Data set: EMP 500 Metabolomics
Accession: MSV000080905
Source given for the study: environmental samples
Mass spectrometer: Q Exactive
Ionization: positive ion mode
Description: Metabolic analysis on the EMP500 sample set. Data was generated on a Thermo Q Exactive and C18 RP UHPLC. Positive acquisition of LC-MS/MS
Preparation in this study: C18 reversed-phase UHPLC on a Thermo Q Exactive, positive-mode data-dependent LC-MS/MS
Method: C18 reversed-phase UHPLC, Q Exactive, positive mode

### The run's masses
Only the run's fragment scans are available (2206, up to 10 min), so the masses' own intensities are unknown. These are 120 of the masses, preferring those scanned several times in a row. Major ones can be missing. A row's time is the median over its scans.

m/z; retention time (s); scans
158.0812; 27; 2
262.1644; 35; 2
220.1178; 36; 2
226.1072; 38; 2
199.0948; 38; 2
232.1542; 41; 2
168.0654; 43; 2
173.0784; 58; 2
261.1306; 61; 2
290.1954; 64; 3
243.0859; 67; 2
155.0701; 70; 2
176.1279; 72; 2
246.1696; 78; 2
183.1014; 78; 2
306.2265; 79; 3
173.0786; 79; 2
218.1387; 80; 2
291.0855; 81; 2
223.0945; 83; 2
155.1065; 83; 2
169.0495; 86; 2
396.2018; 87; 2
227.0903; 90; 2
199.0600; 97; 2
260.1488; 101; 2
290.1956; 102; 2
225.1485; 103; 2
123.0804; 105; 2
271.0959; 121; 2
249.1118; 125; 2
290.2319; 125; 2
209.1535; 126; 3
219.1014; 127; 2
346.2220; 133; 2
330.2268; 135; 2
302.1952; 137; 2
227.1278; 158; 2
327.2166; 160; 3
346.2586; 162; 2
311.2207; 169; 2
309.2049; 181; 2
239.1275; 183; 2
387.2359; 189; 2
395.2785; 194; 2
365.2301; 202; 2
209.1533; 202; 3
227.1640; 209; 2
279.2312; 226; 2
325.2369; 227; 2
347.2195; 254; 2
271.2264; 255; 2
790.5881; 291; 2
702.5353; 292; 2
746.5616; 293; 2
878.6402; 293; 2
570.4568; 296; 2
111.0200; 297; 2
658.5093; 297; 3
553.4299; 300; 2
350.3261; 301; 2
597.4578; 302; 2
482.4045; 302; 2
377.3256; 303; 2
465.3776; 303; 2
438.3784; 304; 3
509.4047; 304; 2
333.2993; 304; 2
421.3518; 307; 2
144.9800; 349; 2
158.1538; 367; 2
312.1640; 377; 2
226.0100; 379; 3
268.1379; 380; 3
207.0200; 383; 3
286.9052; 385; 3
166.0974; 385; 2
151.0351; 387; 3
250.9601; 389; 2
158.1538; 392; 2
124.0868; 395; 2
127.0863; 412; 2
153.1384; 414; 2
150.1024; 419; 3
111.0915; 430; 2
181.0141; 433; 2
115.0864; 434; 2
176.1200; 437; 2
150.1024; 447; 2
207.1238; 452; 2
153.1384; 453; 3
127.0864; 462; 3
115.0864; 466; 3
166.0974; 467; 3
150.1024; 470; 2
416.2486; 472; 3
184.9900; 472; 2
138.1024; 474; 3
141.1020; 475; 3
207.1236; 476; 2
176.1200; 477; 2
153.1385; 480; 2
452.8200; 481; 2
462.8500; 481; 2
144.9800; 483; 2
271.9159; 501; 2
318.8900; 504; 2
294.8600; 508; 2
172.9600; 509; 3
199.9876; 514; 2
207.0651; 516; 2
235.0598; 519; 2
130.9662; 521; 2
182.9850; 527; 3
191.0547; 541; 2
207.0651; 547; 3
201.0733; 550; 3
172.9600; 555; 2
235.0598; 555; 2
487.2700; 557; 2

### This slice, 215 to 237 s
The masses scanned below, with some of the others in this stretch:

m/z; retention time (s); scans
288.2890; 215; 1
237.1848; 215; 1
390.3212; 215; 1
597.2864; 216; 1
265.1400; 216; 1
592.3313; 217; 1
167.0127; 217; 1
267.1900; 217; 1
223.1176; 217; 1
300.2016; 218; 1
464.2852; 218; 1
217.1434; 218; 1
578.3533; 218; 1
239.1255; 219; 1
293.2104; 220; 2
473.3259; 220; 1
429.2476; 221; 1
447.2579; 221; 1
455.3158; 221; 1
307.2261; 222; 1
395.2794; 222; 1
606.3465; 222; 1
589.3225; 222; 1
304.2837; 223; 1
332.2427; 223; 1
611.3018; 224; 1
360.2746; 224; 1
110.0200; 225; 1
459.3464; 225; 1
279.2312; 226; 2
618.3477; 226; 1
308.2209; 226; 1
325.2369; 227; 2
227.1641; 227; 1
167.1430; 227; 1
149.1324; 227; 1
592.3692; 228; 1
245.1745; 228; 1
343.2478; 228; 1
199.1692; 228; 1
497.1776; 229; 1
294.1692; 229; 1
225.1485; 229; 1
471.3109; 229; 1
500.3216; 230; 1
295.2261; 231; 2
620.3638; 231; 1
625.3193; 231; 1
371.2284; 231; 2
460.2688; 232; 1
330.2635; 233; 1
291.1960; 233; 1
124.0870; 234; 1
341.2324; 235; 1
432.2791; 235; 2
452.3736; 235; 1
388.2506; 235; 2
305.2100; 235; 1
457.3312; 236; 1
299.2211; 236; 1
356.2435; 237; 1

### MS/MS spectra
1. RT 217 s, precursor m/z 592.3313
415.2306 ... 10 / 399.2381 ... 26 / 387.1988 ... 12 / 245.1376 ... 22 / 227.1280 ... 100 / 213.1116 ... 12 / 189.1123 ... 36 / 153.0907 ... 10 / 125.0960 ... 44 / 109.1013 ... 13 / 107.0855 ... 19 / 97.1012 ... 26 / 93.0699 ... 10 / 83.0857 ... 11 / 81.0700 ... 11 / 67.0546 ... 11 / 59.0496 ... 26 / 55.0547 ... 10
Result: Ion formula probably C28H50NO12+.

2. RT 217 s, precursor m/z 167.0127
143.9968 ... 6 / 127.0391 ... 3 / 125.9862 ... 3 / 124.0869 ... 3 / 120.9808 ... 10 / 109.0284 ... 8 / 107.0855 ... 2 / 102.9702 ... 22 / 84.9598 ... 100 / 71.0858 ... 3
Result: Reads as calcium adduct ion (CaC5H7N2O2+). (p = 0.61)

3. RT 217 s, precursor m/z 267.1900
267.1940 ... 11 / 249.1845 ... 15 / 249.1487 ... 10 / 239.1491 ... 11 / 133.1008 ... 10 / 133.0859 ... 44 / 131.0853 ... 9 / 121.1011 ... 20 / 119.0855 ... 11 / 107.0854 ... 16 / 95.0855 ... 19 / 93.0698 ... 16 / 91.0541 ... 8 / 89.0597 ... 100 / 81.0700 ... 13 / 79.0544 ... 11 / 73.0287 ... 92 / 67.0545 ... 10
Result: Small ions: 133.0859 C6H13O3+, 121.1011 C9H13+, 95.0855 C7H11+, 93.0698 C7H9+, 89.0597 C4H9O2+. Commonly read as 133.0859 (polyethylene glycol unit), 89.0597 (polyethylene glycol unit), though other structures fit.

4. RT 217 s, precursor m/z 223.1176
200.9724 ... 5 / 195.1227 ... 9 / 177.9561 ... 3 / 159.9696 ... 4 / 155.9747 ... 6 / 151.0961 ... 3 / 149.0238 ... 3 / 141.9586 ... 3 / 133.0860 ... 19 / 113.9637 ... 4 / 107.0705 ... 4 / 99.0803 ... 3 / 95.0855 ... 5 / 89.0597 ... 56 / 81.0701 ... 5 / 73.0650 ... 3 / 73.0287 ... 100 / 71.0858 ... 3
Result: Tentatively 2-[2-[2-(2-hydroxyethoxy)ethoxy]ethoxy]ethyl formate, O=COCCOCCOCCOCCO or a related isomer (C9H18O6, [M+H]+). (p = 0.52). Class: Carboxylic acids and derivatives.
Possible structures for C9H18O6 [M+H]+ (probability):
- 2-[2-[2-(2-hydroxyethoxy)ethoxy]ethoxy]ethyl formate, O=COCCOCCOCCOCCO, p=43%
- other, p=57%

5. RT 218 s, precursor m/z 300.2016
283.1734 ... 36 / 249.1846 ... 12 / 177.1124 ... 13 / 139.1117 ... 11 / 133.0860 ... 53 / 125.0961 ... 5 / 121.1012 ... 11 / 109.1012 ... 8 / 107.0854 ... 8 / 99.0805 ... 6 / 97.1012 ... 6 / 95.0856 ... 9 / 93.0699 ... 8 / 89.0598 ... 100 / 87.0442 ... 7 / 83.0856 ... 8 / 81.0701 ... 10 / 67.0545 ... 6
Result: [M+NH4]+ of C12H26O7, probably Hexaethylene glycol, OCCOCCOCCOCCOCCOCCO. (p = 0.86). Class: Organooxygen compounds.
Possible structures for C12H26O7 [M+NH4]+ (probability):
- Hexaethylene glycol, OCCOCCOCCOCCOCCOCCO, p=86%
- other, p=14%

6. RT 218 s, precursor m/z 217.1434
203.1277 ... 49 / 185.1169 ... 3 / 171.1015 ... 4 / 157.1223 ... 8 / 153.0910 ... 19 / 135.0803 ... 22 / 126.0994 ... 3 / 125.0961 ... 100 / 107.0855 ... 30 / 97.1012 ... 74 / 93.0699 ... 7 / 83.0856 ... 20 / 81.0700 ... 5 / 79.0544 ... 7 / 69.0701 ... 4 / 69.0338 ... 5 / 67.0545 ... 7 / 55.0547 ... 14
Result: [M+H]+ of C11H20O4, probably Dimethyl azelate, COC(=O)CCCCCCCC(=O)OC. (p = 0.71).
Possible structures for C11H20O4 [M+H]+ (probability):
- Dimethyl azelate, COC(=O)CCCCCCCC(=O)OC, p=71%
- 10-Methoxy-10-oxodecanoic acid, COC(=O)CCCCCCCCC(=O)O, p=4%
- other, p=25%

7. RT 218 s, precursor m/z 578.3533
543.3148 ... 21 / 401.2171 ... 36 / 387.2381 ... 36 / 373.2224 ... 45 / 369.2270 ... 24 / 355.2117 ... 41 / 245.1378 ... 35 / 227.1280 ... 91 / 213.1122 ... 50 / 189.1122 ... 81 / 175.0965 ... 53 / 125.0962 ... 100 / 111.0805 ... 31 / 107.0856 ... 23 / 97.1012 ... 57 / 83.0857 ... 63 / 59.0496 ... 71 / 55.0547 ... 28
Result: Ion formula probably C28H52NO11+.

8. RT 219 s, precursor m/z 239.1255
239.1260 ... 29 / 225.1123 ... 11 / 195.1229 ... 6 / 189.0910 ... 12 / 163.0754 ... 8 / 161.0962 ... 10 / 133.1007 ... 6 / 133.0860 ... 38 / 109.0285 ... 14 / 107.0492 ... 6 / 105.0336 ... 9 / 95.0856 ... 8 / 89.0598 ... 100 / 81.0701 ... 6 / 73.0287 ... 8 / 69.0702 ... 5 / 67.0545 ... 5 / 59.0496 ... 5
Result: Comes out with scan 6, and the two masses fit one molecule, C11H20O4, as [M+H]+ there and [M+Na]+ here. The ion is then C11H20NaO4+.
Possible structures for C11H20O4 [M+Na]+ (probability):
- Undecanedioic acid, O=C(O)CCCCCCCCCC(=O)O, p=13%
- other, p=87%

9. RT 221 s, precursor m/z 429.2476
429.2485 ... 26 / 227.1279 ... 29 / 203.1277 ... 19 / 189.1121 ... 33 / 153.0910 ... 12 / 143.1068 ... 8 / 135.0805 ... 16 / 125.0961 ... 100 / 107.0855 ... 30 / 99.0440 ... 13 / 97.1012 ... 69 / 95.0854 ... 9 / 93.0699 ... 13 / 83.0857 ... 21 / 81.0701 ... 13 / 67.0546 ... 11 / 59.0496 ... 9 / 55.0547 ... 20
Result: Likely formula C22H36O8 ([M+H]+, ion C22H37O8+). (p = 0.79)

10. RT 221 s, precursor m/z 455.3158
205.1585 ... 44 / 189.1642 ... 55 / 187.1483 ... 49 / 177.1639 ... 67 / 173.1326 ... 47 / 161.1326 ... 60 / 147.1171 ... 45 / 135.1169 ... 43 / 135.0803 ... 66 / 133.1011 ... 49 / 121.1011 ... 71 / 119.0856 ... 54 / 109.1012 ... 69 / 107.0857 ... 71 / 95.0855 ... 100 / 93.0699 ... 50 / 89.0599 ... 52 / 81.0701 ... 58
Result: Likely formula C29H42O4 ([M+H]+, ion C29H43O4+). (p = 0.84)

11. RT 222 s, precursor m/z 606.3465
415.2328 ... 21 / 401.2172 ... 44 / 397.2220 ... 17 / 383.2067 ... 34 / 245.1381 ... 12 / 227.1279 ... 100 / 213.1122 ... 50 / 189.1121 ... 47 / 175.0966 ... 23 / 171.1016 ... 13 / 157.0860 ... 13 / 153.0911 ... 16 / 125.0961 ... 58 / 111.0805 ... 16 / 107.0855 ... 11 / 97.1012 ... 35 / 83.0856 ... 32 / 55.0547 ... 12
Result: Ion formula probably C29H52NO12+.

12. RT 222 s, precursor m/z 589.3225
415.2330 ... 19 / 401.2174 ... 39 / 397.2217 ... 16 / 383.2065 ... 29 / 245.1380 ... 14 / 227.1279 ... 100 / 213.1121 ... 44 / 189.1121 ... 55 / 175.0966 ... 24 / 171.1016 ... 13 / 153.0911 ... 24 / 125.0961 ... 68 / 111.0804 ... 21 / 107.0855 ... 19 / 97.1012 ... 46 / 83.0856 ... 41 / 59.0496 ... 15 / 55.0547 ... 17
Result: Ion formula probably C29H49O12+.

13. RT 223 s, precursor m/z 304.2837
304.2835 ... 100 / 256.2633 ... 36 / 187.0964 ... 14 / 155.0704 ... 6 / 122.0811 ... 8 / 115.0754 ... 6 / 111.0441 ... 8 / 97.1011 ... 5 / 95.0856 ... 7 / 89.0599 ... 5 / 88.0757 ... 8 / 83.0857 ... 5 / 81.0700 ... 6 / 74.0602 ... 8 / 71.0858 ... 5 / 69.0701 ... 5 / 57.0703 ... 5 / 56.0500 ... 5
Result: Ion formula probably C17H38NO3+. This scan alone may not settle the call. (p = 0.71).
Possible structures for C17H37NO3 [M+H]+ (probability):
- N,N-bis(2-hydroxyethyl)tridecan-1-amine oxide, CCCCCCCCCCCCC[N+]([O-])(CCO)CCO, p=33%
- other, p=67%

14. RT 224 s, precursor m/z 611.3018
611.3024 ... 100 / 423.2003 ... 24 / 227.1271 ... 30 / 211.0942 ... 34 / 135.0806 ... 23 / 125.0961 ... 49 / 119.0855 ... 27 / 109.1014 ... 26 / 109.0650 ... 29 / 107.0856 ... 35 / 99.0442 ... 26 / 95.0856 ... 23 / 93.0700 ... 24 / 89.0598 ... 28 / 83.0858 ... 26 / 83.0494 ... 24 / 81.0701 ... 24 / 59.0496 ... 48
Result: Ion formula probably C29H48NaO12+.

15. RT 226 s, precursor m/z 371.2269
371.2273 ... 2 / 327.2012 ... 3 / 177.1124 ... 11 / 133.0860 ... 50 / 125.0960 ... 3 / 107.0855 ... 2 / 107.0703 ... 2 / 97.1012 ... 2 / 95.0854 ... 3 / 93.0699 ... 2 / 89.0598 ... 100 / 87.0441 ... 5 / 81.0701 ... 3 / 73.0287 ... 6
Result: [M+H]+ of C16H34O9, probably Octaethylene glycol, OCCOCCOCCOCCOCCOCCOCCOCCO. (p = 0.72). Class: Organooxygen compounds.
Possible structures for C16H34O9 [M+H]+ (probability):
- Octaethylene glycol, OCCOCCOCCOCCOCCOCCOCCOCCO, p=72%
- other, p=28%

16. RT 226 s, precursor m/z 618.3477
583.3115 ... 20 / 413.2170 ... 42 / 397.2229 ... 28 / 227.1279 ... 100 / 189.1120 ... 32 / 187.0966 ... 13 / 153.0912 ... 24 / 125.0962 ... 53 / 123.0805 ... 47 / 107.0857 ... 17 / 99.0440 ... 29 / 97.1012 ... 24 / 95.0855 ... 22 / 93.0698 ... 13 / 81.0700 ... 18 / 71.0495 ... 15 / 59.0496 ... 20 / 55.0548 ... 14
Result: Precursor loses H2O + NH3 to 583.3115. Ion formula probably C30H52NO12+. This ion alone may not settle the call. (p = 0.77)

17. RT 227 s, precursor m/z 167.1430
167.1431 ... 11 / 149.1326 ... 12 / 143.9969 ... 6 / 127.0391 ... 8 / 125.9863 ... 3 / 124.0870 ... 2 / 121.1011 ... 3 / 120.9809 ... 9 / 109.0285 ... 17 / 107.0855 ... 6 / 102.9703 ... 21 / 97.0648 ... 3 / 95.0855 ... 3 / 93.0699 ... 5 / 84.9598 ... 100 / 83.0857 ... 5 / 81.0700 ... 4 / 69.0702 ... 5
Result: Precursor loses H2O to 149.1326. Ion formula C11H19O+; adduct and structure open. Much of the strong signal is not assigned to this ion.

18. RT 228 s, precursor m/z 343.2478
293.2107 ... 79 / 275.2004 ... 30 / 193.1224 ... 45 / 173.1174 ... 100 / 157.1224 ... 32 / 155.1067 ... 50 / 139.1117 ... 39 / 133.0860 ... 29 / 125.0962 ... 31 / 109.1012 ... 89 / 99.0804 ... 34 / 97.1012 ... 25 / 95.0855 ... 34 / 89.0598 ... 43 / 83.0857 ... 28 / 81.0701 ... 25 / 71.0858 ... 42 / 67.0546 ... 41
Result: Tentatively the lipid FA 18:2;O3 methyl ester (C19H34O5, [M+H]+). (p = 0.51)

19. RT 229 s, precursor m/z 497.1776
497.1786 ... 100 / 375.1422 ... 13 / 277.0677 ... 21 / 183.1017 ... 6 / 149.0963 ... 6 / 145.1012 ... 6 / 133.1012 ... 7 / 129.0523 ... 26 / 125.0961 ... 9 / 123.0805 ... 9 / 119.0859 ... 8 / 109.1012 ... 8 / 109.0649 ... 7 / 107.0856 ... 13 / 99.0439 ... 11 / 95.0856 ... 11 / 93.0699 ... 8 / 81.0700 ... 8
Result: Ion formula probably C25H30NaO9+. (p = 0.74)

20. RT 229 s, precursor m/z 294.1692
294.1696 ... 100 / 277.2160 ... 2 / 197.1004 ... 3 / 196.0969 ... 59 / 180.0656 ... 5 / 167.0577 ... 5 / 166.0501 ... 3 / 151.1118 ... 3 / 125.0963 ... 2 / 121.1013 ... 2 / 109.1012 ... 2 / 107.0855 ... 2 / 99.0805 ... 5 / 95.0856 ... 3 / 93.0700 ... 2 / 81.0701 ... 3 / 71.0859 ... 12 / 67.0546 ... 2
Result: Ion formula probably C16H24NO4+. (p = 0.77)

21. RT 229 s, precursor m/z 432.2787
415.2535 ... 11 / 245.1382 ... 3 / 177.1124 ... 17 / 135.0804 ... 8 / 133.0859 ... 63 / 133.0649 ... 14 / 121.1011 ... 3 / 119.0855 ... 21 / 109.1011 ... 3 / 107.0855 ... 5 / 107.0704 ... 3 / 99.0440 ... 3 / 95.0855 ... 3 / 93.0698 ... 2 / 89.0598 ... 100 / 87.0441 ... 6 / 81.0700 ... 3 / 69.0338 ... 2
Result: Precursor loses NH3 to 415.2535. [M+NH4]+ of C18H38O10, probably Nonaethylene glycol, OCCOCCOCCOCCOCCOCCOCCOCCOCCO. (p = 0.84). Class: Organooxygen compounds.
Possible structures for C18H38O10 [M+NH4]+ (probability):
- Nonaethylene glycol, OCCOCCOCCOCCOCCOCCOCCOCCOCCO, p=84%
- other, p=16%

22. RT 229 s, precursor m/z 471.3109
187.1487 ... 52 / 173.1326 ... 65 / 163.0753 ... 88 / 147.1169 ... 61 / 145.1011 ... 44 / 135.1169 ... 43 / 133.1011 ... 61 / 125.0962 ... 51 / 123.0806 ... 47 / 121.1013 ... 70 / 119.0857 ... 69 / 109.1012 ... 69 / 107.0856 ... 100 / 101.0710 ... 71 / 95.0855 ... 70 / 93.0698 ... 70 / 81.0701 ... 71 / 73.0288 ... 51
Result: Ion formula probably C29H43O5+. This spectrum alone may not be enough to confirm it. (p = 0.54)

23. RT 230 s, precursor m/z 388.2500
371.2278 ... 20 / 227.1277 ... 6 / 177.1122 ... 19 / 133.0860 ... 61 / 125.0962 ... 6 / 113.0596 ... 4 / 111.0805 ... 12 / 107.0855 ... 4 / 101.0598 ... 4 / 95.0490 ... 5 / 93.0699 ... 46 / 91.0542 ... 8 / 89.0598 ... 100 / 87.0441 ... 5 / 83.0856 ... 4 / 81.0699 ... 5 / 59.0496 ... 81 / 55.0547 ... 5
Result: Small ions: 133.0860 C6H13O3+, 111.0805 C7H11O+, 93.0699 C7H9+, 89.0598 C4H9O2+, 59.0496 C3H7O+. Commonly read as 133.0860 (polyethylene glycol unit), 89.0598 (polyethylene glycol unit), though other structures fit. Ranked ion formulas (unconfirmed): C20H38NO4S+, score 0.41.

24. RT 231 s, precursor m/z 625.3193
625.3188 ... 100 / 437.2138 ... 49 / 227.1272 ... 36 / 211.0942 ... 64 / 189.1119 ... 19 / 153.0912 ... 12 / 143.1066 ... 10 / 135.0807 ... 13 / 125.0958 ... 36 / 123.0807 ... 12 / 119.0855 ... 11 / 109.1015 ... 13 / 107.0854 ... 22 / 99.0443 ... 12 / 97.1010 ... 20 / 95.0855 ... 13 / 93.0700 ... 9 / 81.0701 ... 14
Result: Ion formula probably C30H50NaO12+.

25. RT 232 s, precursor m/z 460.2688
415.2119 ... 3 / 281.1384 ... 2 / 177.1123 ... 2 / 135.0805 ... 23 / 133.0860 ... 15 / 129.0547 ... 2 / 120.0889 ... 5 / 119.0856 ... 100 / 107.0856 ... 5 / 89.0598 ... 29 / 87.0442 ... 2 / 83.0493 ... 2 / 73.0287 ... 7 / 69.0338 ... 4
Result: Ion formula probably C26H38NO6+. This ion alone may not settle the call. (p = 0.62)

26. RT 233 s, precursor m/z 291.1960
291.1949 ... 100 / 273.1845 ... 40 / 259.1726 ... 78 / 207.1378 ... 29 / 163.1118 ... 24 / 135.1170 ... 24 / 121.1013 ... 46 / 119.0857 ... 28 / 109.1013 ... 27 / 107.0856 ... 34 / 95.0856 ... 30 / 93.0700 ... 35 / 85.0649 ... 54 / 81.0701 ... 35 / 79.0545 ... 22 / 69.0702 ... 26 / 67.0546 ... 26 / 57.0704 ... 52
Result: Precursor loses H2O to 273.1845. Ion formula C18H27O3+; adduct and structure open. (p = 0.99)

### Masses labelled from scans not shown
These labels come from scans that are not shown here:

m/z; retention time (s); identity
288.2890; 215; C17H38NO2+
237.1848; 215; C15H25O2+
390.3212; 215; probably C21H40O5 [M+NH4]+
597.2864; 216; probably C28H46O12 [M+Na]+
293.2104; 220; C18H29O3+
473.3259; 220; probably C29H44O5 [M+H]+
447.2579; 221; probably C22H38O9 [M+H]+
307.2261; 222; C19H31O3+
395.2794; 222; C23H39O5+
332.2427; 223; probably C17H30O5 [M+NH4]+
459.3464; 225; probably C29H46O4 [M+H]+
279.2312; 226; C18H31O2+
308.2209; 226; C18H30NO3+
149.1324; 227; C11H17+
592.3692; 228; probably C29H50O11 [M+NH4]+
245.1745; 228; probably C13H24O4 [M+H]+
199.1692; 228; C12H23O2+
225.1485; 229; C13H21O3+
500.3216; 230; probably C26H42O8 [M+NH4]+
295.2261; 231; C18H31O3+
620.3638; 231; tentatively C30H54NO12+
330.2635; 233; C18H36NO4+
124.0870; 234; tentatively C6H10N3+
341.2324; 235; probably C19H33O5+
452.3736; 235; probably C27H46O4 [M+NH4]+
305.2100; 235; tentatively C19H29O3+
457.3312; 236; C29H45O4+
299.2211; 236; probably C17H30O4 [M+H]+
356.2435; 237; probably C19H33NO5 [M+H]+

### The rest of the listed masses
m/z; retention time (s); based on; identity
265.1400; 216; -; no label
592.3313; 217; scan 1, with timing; probably [M+NH4]+ of the molecule that gives 597.2864 (C28H46O12)
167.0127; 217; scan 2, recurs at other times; probably a calcium adduct ion (perhaps background, or a peak's tail)
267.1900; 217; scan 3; no label
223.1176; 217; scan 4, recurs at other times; tentatively 2-[2-[2-(2-hydroxyethoxy)ethoxy]ethoxy]ethyl formate or an isomer, C9H18O6 [M+H]+, usually a lab contaminant (perhaps background, or a peak's tail)
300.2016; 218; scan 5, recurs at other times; likely Hexaethylene glycol, C12H26O7 [M+NH4]+, usually a lab contaminant (perhaps background, or a peak's tail)
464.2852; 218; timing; probably [M+NH4]+ of the molecule that gives 447.2579 (C22H38O9)
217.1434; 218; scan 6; likely Dimethyl azelate, C11H20O4 [M+H]+
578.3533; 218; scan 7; tentatively C28H52NO11+
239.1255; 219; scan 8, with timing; probably [M+Na]+ of the molecule that gives 217.1434 (likely Dimethyl azelate)
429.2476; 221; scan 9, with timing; probably [M+H-H2O]+ of the molecule that gives 447.2579 (C22H38O9)
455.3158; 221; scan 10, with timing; probably [M+H-H2O]+ of the molecule that gives 473.3259 (C29H44O5)
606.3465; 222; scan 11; tentatively C29H52NO12+
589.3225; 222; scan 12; tentatively C29H49O12+
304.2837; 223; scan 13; tentatively C17H38NO3+
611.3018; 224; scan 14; tentatively C29H48NaO12+
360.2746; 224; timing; probably [M+NH4]+ of the molecule that gives 343.2478 (tentatively FA 18:2;O3 methyl ester)
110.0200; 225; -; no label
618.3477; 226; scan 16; tentatively C30H52NO12+
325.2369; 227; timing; probably [M+H-H2O]+ of the molecule that gives 343.2478 (tentatively FA 18:2;O3 methyl ester)
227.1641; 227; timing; probably [M+H-H2O]+ of the molecule that gives 245.1745 (C13H24O4)
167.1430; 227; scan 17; probably C11H19O+ (the spectrum may be mixed)
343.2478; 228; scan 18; tentatively FA 18:2;O3 methyl ester, C19H34O5 [M+H]+
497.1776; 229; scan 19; tentatively C25H30NaO9+
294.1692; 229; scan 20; tentatively C16H24NO4+
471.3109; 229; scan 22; tentatively C29H43O5+
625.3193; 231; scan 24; tentatively C30H50NaO12+
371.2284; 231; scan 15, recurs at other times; likely Octaethylene glycol, C16H34O9 [M+H]+, usually a lab contaminant (perhaps background, or a peak's tail)
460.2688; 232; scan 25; tentatively C26H38NO6+
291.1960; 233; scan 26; C18H27O3+
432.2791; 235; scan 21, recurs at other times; likely Nonaethylene glycol, C18H38O10 [M+NH4]+, usually a lab contaminant (perhaps background, or a peak's tail)
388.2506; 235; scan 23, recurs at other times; no label (perhaps background, or a peak's tail)

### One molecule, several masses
- At 216 s, 2 masses probably come from one molecule, C28H46O12: 597.2864 [M+Na]+ and 592.3313 [M+NH4]+.
- At 218 s, 2 masses probably come from one molecule, likely Dimethyl azelate (C11H20O4): 217.1434 [M+H]+ and 239.1255 [M+Na]+.
- At 220 s, 2 masses probably come from one molecule, C29H44O5: 473.3259 [M+H]+ and 455.3158 [M+H-H2O]+.
- At 221 s, 3 masses probably come from one molecule, C22H38O9: 447.2579 [M+H]+, 464.2852 [M+NH4]+ and 429.2476 [M+H-H2O]+.
- At 228 s, 2 masses probably come from one molecule, C13H24O4: 245.1745 [M+H]+ and 227.1641 [M+H-H2O]+.
- At 228 s, 3 masses probably come from one molecule, tentatively FA 18:2;O3 methyl ester (C19H34O5): 343.2478 [M+H]+, 360.2746 [M+NH4]+ and 325.2369 [M+H-H2O]+.